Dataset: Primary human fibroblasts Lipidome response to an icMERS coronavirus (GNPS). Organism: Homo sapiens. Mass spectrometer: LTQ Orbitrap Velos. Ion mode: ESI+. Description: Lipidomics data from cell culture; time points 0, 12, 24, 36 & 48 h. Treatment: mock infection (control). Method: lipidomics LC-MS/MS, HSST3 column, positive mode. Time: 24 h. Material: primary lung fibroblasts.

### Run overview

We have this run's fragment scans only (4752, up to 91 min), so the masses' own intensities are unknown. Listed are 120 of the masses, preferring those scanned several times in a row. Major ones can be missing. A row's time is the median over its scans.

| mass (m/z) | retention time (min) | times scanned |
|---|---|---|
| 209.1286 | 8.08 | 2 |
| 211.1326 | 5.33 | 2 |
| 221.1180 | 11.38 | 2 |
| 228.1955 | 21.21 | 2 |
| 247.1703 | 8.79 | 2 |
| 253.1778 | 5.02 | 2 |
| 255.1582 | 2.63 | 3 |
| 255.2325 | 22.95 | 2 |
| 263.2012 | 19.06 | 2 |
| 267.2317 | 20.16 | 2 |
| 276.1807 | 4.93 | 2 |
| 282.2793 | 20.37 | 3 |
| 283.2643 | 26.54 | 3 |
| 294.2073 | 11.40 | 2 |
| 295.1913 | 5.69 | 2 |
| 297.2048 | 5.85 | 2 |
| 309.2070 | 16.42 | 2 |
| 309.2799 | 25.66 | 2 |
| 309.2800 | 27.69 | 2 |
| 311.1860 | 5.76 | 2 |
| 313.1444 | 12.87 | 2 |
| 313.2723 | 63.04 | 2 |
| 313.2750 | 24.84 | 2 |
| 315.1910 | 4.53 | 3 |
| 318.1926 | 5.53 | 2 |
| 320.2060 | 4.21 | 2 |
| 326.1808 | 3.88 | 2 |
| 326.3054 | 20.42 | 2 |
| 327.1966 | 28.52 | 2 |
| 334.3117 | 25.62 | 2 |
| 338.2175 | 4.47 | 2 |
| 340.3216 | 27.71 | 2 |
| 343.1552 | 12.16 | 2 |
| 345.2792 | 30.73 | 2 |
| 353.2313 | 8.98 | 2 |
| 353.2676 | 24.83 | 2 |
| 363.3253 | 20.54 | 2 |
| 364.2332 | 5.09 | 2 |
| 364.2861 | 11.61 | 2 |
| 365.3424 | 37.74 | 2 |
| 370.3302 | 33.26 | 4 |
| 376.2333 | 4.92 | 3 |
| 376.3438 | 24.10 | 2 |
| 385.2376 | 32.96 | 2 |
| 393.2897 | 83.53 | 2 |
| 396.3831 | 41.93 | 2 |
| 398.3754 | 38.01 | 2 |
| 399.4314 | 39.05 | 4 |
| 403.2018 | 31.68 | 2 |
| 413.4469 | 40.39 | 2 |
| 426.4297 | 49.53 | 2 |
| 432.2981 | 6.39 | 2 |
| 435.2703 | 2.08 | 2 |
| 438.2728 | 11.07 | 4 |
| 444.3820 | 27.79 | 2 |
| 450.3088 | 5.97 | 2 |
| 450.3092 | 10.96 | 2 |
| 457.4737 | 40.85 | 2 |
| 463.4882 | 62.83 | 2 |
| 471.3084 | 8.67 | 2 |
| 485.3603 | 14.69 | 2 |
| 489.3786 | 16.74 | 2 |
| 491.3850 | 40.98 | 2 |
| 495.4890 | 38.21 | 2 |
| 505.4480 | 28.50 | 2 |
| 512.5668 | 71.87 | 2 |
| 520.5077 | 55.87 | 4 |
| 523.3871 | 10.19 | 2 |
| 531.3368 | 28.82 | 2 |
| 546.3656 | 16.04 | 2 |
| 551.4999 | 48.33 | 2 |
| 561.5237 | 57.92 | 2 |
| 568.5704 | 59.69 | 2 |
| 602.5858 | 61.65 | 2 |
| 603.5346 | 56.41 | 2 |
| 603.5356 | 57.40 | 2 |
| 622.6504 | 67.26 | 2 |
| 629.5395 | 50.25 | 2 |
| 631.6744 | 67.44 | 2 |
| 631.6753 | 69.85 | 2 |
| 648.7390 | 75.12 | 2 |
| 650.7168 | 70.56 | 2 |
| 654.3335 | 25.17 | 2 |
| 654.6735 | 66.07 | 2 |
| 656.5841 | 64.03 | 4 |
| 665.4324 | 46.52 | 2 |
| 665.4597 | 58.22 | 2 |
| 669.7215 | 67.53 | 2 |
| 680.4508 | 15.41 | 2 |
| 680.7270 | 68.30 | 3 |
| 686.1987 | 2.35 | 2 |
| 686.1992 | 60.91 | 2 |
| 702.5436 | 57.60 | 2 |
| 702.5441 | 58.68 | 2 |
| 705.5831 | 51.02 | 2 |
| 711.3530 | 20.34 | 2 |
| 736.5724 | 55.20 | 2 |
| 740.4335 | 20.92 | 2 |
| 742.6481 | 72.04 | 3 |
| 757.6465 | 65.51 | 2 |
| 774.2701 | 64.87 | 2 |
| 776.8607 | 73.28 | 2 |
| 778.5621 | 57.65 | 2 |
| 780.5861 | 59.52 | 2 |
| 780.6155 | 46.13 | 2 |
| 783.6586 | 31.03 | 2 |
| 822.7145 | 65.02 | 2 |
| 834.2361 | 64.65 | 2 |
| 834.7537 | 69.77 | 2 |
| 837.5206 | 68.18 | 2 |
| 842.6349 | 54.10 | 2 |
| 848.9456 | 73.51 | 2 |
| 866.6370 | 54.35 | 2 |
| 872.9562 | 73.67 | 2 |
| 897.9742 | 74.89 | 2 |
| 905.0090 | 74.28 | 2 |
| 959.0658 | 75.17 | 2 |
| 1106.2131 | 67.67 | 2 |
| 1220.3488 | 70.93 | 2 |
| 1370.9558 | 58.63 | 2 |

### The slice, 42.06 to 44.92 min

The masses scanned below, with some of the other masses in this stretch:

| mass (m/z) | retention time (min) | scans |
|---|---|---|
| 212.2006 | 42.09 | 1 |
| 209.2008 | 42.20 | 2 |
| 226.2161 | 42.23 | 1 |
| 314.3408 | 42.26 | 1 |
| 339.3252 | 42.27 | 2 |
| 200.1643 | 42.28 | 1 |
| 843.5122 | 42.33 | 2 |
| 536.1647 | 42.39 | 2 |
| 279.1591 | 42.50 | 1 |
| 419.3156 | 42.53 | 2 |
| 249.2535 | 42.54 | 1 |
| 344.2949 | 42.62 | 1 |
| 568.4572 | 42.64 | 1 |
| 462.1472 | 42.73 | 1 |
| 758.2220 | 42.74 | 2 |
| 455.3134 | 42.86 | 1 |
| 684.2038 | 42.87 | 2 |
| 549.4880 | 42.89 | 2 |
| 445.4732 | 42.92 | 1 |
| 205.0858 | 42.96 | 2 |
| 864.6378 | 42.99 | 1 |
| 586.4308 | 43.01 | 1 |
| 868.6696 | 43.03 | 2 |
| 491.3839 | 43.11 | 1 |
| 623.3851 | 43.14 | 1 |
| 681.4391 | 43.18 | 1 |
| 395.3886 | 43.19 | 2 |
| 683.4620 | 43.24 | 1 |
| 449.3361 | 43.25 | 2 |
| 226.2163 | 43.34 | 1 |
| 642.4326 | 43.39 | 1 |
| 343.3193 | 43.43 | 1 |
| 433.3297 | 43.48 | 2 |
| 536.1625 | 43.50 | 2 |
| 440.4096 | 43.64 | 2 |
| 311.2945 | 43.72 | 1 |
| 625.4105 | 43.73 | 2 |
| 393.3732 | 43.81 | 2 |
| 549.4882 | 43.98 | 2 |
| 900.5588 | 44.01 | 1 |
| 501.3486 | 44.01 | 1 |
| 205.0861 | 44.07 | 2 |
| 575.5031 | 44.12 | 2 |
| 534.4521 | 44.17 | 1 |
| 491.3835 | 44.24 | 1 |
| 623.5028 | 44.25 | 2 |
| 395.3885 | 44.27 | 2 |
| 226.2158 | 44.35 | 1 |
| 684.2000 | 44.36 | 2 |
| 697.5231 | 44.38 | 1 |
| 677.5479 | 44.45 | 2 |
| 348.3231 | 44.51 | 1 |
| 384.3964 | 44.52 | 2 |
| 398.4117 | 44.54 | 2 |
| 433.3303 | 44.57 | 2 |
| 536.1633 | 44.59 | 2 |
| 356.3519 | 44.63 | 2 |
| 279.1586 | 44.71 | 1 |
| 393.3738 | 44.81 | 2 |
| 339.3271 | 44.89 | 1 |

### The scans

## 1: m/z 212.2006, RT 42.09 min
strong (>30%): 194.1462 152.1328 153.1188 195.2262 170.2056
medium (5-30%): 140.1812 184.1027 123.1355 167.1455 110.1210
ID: Tentative composition C13H26NO+. A better scan would help confirm this. Some main peaks are unassigned, so the spectrum may be mixed.

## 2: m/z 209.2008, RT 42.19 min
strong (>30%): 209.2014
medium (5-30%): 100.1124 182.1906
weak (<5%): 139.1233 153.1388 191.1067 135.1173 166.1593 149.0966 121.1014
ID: Ion C13H25N2+, likely [M+H]+ of C13H24N2; structure open. (p = 0.81).
Peak formulas, by exact mass: 100.1124: C6H14N+ (C7H11N lost) | 121.1014: C9H13+ (C4H12N2 lost) | 135.1173: C10H15+ (C3H10N2 lost) | 139.1233: C8H15N2+ (C5H10 lost) | 153.1388: C9H17N2+ (C4H8 lost) | 166.1593: C11H20N+ (C2H5N lost) | 182.1906: C12H24N+ (HCN lost) | 209.2014: precursor

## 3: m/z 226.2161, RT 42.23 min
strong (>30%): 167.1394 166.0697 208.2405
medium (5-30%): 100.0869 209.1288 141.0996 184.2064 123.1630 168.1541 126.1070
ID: Tentative composition C14H28NO+. A better scan would help confirm this. Some main peaks are unassigned, so the spectrum may be mixed.

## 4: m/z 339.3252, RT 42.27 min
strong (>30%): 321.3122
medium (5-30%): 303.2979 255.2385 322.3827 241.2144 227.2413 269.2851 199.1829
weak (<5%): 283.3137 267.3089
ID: Tentative composition C22H43O2+.

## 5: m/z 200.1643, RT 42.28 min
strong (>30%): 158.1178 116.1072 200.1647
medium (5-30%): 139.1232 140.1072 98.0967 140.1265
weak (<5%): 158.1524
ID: Ion C11H22NO2+, likely [M+H]+ of C11H21NO2; structure open. (p = 0.74).
Peak formulas, by exact mass: 98.0967: C6H12N+ (C5H10O2 lost) | 116.1072: C6H14NO+ (C5H8O lost) | 140.1072: C8H14NO+ (C3H8O lost) | 158.1178: C8H16NO2+ (C3H6 lost) | 200.1647: precursor

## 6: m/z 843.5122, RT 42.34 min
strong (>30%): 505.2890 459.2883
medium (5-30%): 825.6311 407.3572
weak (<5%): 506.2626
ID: Tentative composition C46H77NaO10P+.

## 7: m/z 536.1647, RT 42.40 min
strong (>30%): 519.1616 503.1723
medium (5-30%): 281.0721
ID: Reads as siloxane background ion. A better scan would help confirm this. (p = 0.93)

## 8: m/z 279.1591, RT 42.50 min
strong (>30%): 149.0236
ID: Tentatively Dibutyl phthalate, CCCCOC(=O)c1ccccc1C(=O)OCCCC or a related isomer (C16H22O4, [M+H]+). (p = 0.52). Likely class: Benzene and substituted derivatives.
Peak formulas, by exact mass: 149.0236: C8H5O3+ (C8H18O lost)

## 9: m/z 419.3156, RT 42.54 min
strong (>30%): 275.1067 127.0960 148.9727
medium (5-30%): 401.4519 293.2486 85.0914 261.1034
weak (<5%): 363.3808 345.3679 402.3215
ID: Ion formula C26H43O4+; adduct and structure open. A better scan would help confirm this. Some main peaks are unassigned, so the spectrum may be mixed.

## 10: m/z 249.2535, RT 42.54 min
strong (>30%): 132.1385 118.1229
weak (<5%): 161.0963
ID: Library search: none. Formula: undetermined. Low-mass fragments fit 132.1385 C7H18NO+, 118.1229 C6H16NO+.

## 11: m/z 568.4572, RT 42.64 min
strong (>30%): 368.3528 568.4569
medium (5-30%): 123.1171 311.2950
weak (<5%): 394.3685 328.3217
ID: Ion C33H62NO6+, likely [M+H]+ of C33H61NO6; structure open. (p = 0.83).
Peak formulas, by exact mass: 123.1171: C9H15+ | 311.2950: C20H39O2+ | 368.3528: C23H46NO2+ | 394.3685: C25H48NO2+ (C8H14O4 lost) | 568.4569: precursor
Chance of each structure for C33H61NO6 [M+H]+: CCCCCCCCCCCCCCCCCC(=O)OCCN1C(C)(C)CC(OC(=O)CCC(=O)O)CC1(C)C (in silico) (0.21) | none of these (0.79)

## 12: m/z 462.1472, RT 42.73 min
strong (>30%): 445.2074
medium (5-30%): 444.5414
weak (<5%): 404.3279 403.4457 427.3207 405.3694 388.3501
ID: Tentative composition C22H30ClNNaO4S+. A better scan would help confirm this. Some main peaks are unassigned, so the spectrum may be mixed.

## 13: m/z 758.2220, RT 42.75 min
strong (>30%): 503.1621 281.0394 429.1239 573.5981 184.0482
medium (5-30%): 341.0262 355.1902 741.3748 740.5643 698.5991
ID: Reads as siloxane background ion. A better scan would help confirm this. (p = 0.93)

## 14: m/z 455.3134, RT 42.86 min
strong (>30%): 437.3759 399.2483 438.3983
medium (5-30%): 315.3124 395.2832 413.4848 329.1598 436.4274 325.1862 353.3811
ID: Tentative composition C27H44NaO4+. A better scan would help confirm this.

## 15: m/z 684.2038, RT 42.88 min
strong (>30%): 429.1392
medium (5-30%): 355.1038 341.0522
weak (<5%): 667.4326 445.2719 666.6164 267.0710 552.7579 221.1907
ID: Reads as siloxane background ion. A better scan would help confirm this. (p = 0.93)

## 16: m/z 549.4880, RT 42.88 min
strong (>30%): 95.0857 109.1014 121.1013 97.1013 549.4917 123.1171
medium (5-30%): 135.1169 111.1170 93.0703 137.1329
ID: Ion C35H65O4+, likely [M+H-H2O]+ of C35H66O5; structure open. (p = 0.90).
Peak formulas, by exact mass: 93.0703: C7H9+ | 95.0857: C7H11+ | 97.1013: C7H13+ | 109.1014: C8H13+ | 111.1170: C8H15+ | 121.1013: C9H13+ | 123.1171: C9H15+ | 135.1169: C10H15+ | 137.1329: C10H17+ | 549.4917: precursor

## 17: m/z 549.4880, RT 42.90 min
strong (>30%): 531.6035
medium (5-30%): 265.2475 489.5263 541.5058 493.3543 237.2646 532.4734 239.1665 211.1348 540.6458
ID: Ion formula C35H65O4+; adduct and structure open. A better scan would help confirm this. Some main peaks are unassigned, so the spectrum may be mixed.

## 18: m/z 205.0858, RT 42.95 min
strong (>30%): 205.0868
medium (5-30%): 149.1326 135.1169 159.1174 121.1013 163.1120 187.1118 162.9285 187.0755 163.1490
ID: Tentative composition C12H13O3+.

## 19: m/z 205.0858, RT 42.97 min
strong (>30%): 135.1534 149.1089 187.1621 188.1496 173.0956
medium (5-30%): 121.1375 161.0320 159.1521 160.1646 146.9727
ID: Ion formula C12H13O3+; adduct and structure open. A better scan would help confirm this. Some main peaks are unassigned, so the spectrum may be mixed.

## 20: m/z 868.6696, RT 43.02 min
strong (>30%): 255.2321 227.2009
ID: Ion C46H94NO13+, likely [M+NH4]+ of C46H90O13; structure open. A better scan would help confirm this. (p = 0.80).
Peak formulas, by exact mass: 227.2009: C14H27O2+ | 255.2321: C16H31O2+
Chance of each structure for C46H90O13 [M+NH4]+: CCCCCCCCCCCCCC(=O)OCCOCCOCCOCCOCCOCCOCCOCCOCCOCCOC(=O)CCCCCCCCCCC (in silico) (0.16) | none of these (0.84)

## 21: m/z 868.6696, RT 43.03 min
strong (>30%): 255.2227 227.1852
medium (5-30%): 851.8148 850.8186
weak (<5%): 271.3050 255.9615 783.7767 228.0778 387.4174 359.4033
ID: Tentative composition C46H94NO13+. A better scan would help confirm this. Some main peaks are unassigned, so the spectrum may be mixed.

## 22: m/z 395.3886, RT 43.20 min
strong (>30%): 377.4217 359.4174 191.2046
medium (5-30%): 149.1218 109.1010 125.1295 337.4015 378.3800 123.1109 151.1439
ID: Ion formula C26H51O2+; adduct and structure open. A better scan would help confirm this. Some main peaks are unassigned, so the spectrum may be mixed.

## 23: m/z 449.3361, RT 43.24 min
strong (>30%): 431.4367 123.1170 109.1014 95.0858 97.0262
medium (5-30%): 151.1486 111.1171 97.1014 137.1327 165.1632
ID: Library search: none. Formula: undetermined. Low-mass fragments fit 151.1486 C11H19+, 137.1327 C10H17+, 123.1170 C9H15+, 111.1171 C8H15+, 109.1014 C8H13+, 97.1014 C7H13+, 95.0858 C7H11+.

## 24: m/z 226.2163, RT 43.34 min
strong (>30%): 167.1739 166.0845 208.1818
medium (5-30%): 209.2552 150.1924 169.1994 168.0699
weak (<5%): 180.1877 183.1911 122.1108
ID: Tentative composition C14H28NO+. A better scan would help confirm this. Some main peaks are unassigned, so the spectrum may be mixed.

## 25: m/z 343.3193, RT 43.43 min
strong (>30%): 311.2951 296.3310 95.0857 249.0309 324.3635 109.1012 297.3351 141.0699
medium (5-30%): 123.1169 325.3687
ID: Tentatively 2-methoxyethyl octadecanoate, CCCCCCCCCCCCCCCCCC(=O)OCCOC or a related isomer (C21H42O3, [M+H]+).

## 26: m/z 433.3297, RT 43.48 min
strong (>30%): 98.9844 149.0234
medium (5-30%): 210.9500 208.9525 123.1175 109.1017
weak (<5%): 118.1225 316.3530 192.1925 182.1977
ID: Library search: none. Candidate ion formulas, none certain: C25H46NaO4+, score 0.12. Low-mass fragments fit 123.1175 C9H15+, 109.1017 C8H13+.

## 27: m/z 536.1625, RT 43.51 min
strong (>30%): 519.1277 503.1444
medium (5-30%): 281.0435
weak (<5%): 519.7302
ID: Reads as siloxane background ion. A better scan would help confirm this. (p = 0.93)

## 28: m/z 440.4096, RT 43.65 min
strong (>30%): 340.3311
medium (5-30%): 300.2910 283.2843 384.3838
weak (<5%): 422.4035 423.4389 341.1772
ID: Ion formula C27H54NO3+; adduct and structure open. A better scan would help confirm this.

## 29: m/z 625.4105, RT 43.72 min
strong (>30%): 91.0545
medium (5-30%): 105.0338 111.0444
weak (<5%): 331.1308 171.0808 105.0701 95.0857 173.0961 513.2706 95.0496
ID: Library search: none. Candidate ion formulas, none certain: C38H57O7+, score 0.11. Low-mass fragments fit 91.0545 C7H7+. Often a marker: 91.0545 (benzyl or tropylium); isomers are possible.

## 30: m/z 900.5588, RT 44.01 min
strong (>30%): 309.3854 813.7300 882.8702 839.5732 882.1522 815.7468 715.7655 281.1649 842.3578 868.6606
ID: Tentative composition C47H83NO13P+. This ion alone may not settle the call. Some main peaks are unassigned, so the spectrum may be mixed.

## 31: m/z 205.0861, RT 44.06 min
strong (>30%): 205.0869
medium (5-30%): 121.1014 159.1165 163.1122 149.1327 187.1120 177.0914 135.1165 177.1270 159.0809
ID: Tentative composition C12H13O3+.

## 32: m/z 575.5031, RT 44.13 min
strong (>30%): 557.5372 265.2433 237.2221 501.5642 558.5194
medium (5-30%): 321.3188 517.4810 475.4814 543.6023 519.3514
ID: Tentative composition C37H67O4+. A better scan would help confirm this.

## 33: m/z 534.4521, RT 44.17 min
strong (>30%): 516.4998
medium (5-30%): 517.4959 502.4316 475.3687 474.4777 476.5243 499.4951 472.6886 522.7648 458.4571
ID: Tentative composition C33H60NO4+. A better scan would help confirm this.

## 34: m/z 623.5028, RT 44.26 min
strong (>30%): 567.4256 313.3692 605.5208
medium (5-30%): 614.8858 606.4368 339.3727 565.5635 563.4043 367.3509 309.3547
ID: Ion formula C41H67O4+; adduct and structure open. A better scan would help confirm this. Some main peaks are unassigned, so the spectrum may be mixed.

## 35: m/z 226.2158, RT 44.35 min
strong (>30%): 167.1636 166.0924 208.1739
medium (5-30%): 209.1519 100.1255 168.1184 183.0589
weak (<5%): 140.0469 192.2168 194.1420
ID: Tentative composition C14H28NO+. A better scan would help confirm this. Some main peaks are unassigned, so the spectrum may be mixed.

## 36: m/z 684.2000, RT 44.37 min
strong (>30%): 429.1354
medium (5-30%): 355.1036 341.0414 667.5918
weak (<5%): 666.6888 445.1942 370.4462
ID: Reads as siloxane background ion. A better scan would help confirm this. (p = 0.93)

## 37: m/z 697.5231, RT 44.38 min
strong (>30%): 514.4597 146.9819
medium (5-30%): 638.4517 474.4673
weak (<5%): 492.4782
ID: Probably SM 32:1;O2, C37H75N2O6P, as [M+Na]+. A better scan would help confirm this. (p = 0.85).
Peak formulas, by exact mass: 146.9819: C2H5NaO4P+ | 638.4517: C34H66NNaO6P+ (C3H9N lost)

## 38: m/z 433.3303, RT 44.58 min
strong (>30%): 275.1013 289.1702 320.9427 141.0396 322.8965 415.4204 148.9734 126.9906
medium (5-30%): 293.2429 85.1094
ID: Tentative composition C27H45O4+. A better scan would help confirm this. Some main peaks are unassigned, so the spectrum may be mixed.

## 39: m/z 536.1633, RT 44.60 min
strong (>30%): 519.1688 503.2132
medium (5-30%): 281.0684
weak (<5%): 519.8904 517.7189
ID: Reads as siloxane background ion. A better scan would help confirm this. (p = 0.93)

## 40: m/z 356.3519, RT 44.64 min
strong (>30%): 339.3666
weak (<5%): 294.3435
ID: Tentative composition C22H46NO2+. Some main peaks are unassigned, so the spectrum may be mixed.

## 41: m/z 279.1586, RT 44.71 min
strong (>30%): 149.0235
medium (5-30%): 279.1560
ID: Tentatively Dibutyl phthalate, CCCCOC(=O)c1ccccc1C(=O)OCCCC or a related isomer (C16H22O4, [M+H]+). (p = 0.52).
Peak formulas, by exact mass: 149.0235: C8H5O3+ (C8H18O lost)

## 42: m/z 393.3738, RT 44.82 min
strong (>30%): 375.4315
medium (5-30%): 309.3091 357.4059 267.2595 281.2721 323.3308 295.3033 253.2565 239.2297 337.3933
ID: Tentative composition C26H49O2+. A better scan would help confirm this. Some main peaks are unassigned, so the spectrum may be mixed.

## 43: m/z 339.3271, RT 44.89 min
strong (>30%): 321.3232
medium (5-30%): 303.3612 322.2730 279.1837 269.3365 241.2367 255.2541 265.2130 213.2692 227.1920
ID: Tentative composition C22H43O2+. This ion alone may not settle the call. Some main peaks are unassigned, so the spectrum may be mixed.

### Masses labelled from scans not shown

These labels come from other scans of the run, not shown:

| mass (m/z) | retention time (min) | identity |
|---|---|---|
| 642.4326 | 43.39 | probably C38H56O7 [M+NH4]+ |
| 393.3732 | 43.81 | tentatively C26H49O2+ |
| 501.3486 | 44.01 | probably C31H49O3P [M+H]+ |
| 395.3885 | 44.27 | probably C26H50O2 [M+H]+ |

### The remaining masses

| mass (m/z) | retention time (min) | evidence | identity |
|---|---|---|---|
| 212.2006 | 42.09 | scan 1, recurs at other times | tentatively C13H26NO+ (the spectrum may be mixed) (perhaps background, or a peak's tail) |
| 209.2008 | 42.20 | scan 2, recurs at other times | probably C13H24N2 [M+H]+ (perhaps background, or a peak's tail) |
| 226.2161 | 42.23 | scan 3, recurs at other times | tentatively C14H28NO+ (the spectrum may be mixed) (perhaps background, or a peak's tail) |
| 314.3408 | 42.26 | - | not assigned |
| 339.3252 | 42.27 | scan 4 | tentatively C22H43O2+ |
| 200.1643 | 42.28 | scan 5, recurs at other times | probably C11H21NO2 [M+H]+ (perhaps background, or a peak's tail) |
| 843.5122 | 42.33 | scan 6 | tentatively C46H77NaO10P+ |
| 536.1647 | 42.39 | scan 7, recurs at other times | probably a siloxane background ion (perhaps background, or a peak's tail) |
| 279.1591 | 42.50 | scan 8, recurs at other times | tentatively Dibutyl phthalate or an isomer, C16H22O4 [M+H]+, usually a lab contaminant (perhaps background, or a peak's tail) |
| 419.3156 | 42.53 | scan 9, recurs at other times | probably C26H43O4+ (the spectrum may be mixed) (perhaps background, or a peak's tail) |
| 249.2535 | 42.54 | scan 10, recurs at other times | not assigned (perhaps background, or a peak's tail) |
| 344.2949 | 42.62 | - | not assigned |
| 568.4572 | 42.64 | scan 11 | probably C33H61NO6 [M+H]+ |
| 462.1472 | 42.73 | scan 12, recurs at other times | tentatively C22H30ClNNaO4S+ (the spectrum may be mixed) (perhaps background, or a peak's tail) |
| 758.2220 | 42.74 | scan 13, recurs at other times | probably a siloxane background ion (perhaps background, or a peak's tail) |
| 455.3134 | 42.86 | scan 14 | tentatively C27H44NaO4+ |
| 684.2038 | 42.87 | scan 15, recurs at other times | probably a siloxane background ion (perhaps background, or a peak's tail) |
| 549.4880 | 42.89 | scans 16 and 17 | probably C35H66O5 [M+H-H2O]+ |
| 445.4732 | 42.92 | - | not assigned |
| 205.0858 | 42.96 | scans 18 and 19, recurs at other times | tentatively C12H13O3+ (perhaps background, or a peak's tail) |
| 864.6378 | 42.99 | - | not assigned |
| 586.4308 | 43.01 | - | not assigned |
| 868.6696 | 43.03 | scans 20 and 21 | probably C46H90O13 [M+NH4]+ |
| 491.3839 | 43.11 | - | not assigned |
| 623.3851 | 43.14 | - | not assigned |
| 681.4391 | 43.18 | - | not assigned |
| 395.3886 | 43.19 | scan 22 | probably C26H51O2+ (the spectrum may be mixed) |
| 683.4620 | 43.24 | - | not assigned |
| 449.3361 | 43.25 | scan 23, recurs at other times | not assigned (perhaps background, or a peak's tail) |
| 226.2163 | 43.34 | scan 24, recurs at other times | tentatively C14H28NO+ (the spectrum may be mixed) (perhaps background, or a peak's tail) |
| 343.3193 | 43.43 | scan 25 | tentatively 2-methoxyethyl octadecanoate or an isomer, C21H42O3 [M+H]+, usually a lab contaminant |
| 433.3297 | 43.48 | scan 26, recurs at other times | not assigned (perhaps background, or a peak's tail) |
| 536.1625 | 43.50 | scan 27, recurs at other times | probably a siloxane background ion (perhaps background, or a peak's tail) |
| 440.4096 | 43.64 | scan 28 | probably C27H54NO3+ |
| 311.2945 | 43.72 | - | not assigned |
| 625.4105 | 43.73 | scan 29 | not assigned |
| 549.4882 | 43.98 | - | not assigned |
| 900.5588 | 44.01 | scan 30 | tentatively C47H83NO13P+ (the spectrum may be mixed) |
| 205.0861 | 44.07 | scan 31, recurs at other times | tentatively C12H13O3+ (perhaps background, or a peak's tail) |
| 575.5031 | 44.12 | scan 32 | tentatively C37H67O4+ |
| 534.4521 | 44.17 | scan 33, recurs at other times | tentatively C33H60NO4+ (perhaps background, or a peak's tail) |
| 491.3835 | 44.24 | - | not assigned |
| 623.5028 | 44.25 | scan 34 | probably C41H67O4+ (the spectrum may be mixed) |
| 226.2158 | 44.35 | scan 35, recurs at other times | tentatively C14H28NO+ (the spectrum may be mixed) (perhaps background, or a peak's tail) |
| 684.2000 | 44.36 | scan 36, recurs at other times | probably a siloxane background ion (perhaps background, or a peak's tail) |
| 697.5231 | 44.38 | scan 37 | likely SM 32:1;O2, C37H75N2O6P [M+Na]+ |
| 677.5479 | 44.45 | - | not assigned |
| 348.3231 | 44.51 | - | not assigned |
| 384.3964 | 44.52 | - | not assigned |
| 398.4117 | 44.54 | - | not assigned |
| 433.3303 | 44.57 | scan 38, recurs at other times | tentatively C27H45O4+ (the spectrum may be mixed) (perhaps background, or a peak's tail) |
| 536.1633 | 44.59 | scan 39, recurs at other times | probably a siloxane background ion (perhaps background, or a peak's tail) |
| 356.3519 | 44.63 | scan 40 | tentatively C22H46NO2+ (the spectrum may be mixed) |
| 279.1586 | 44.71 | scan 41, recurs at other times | tentatively Dibutyl phthalate or an isomer, C16H22O4 [M+H]+, usually a lab contaminant (perhaps background, or a peak's tail) |
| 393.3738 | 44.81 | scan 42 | tentatively C26H49O2+ (the spectrum may be mixed) |
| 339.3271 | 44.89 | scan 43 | tentatively C22H43O2+ (the spectrum may be mixed) |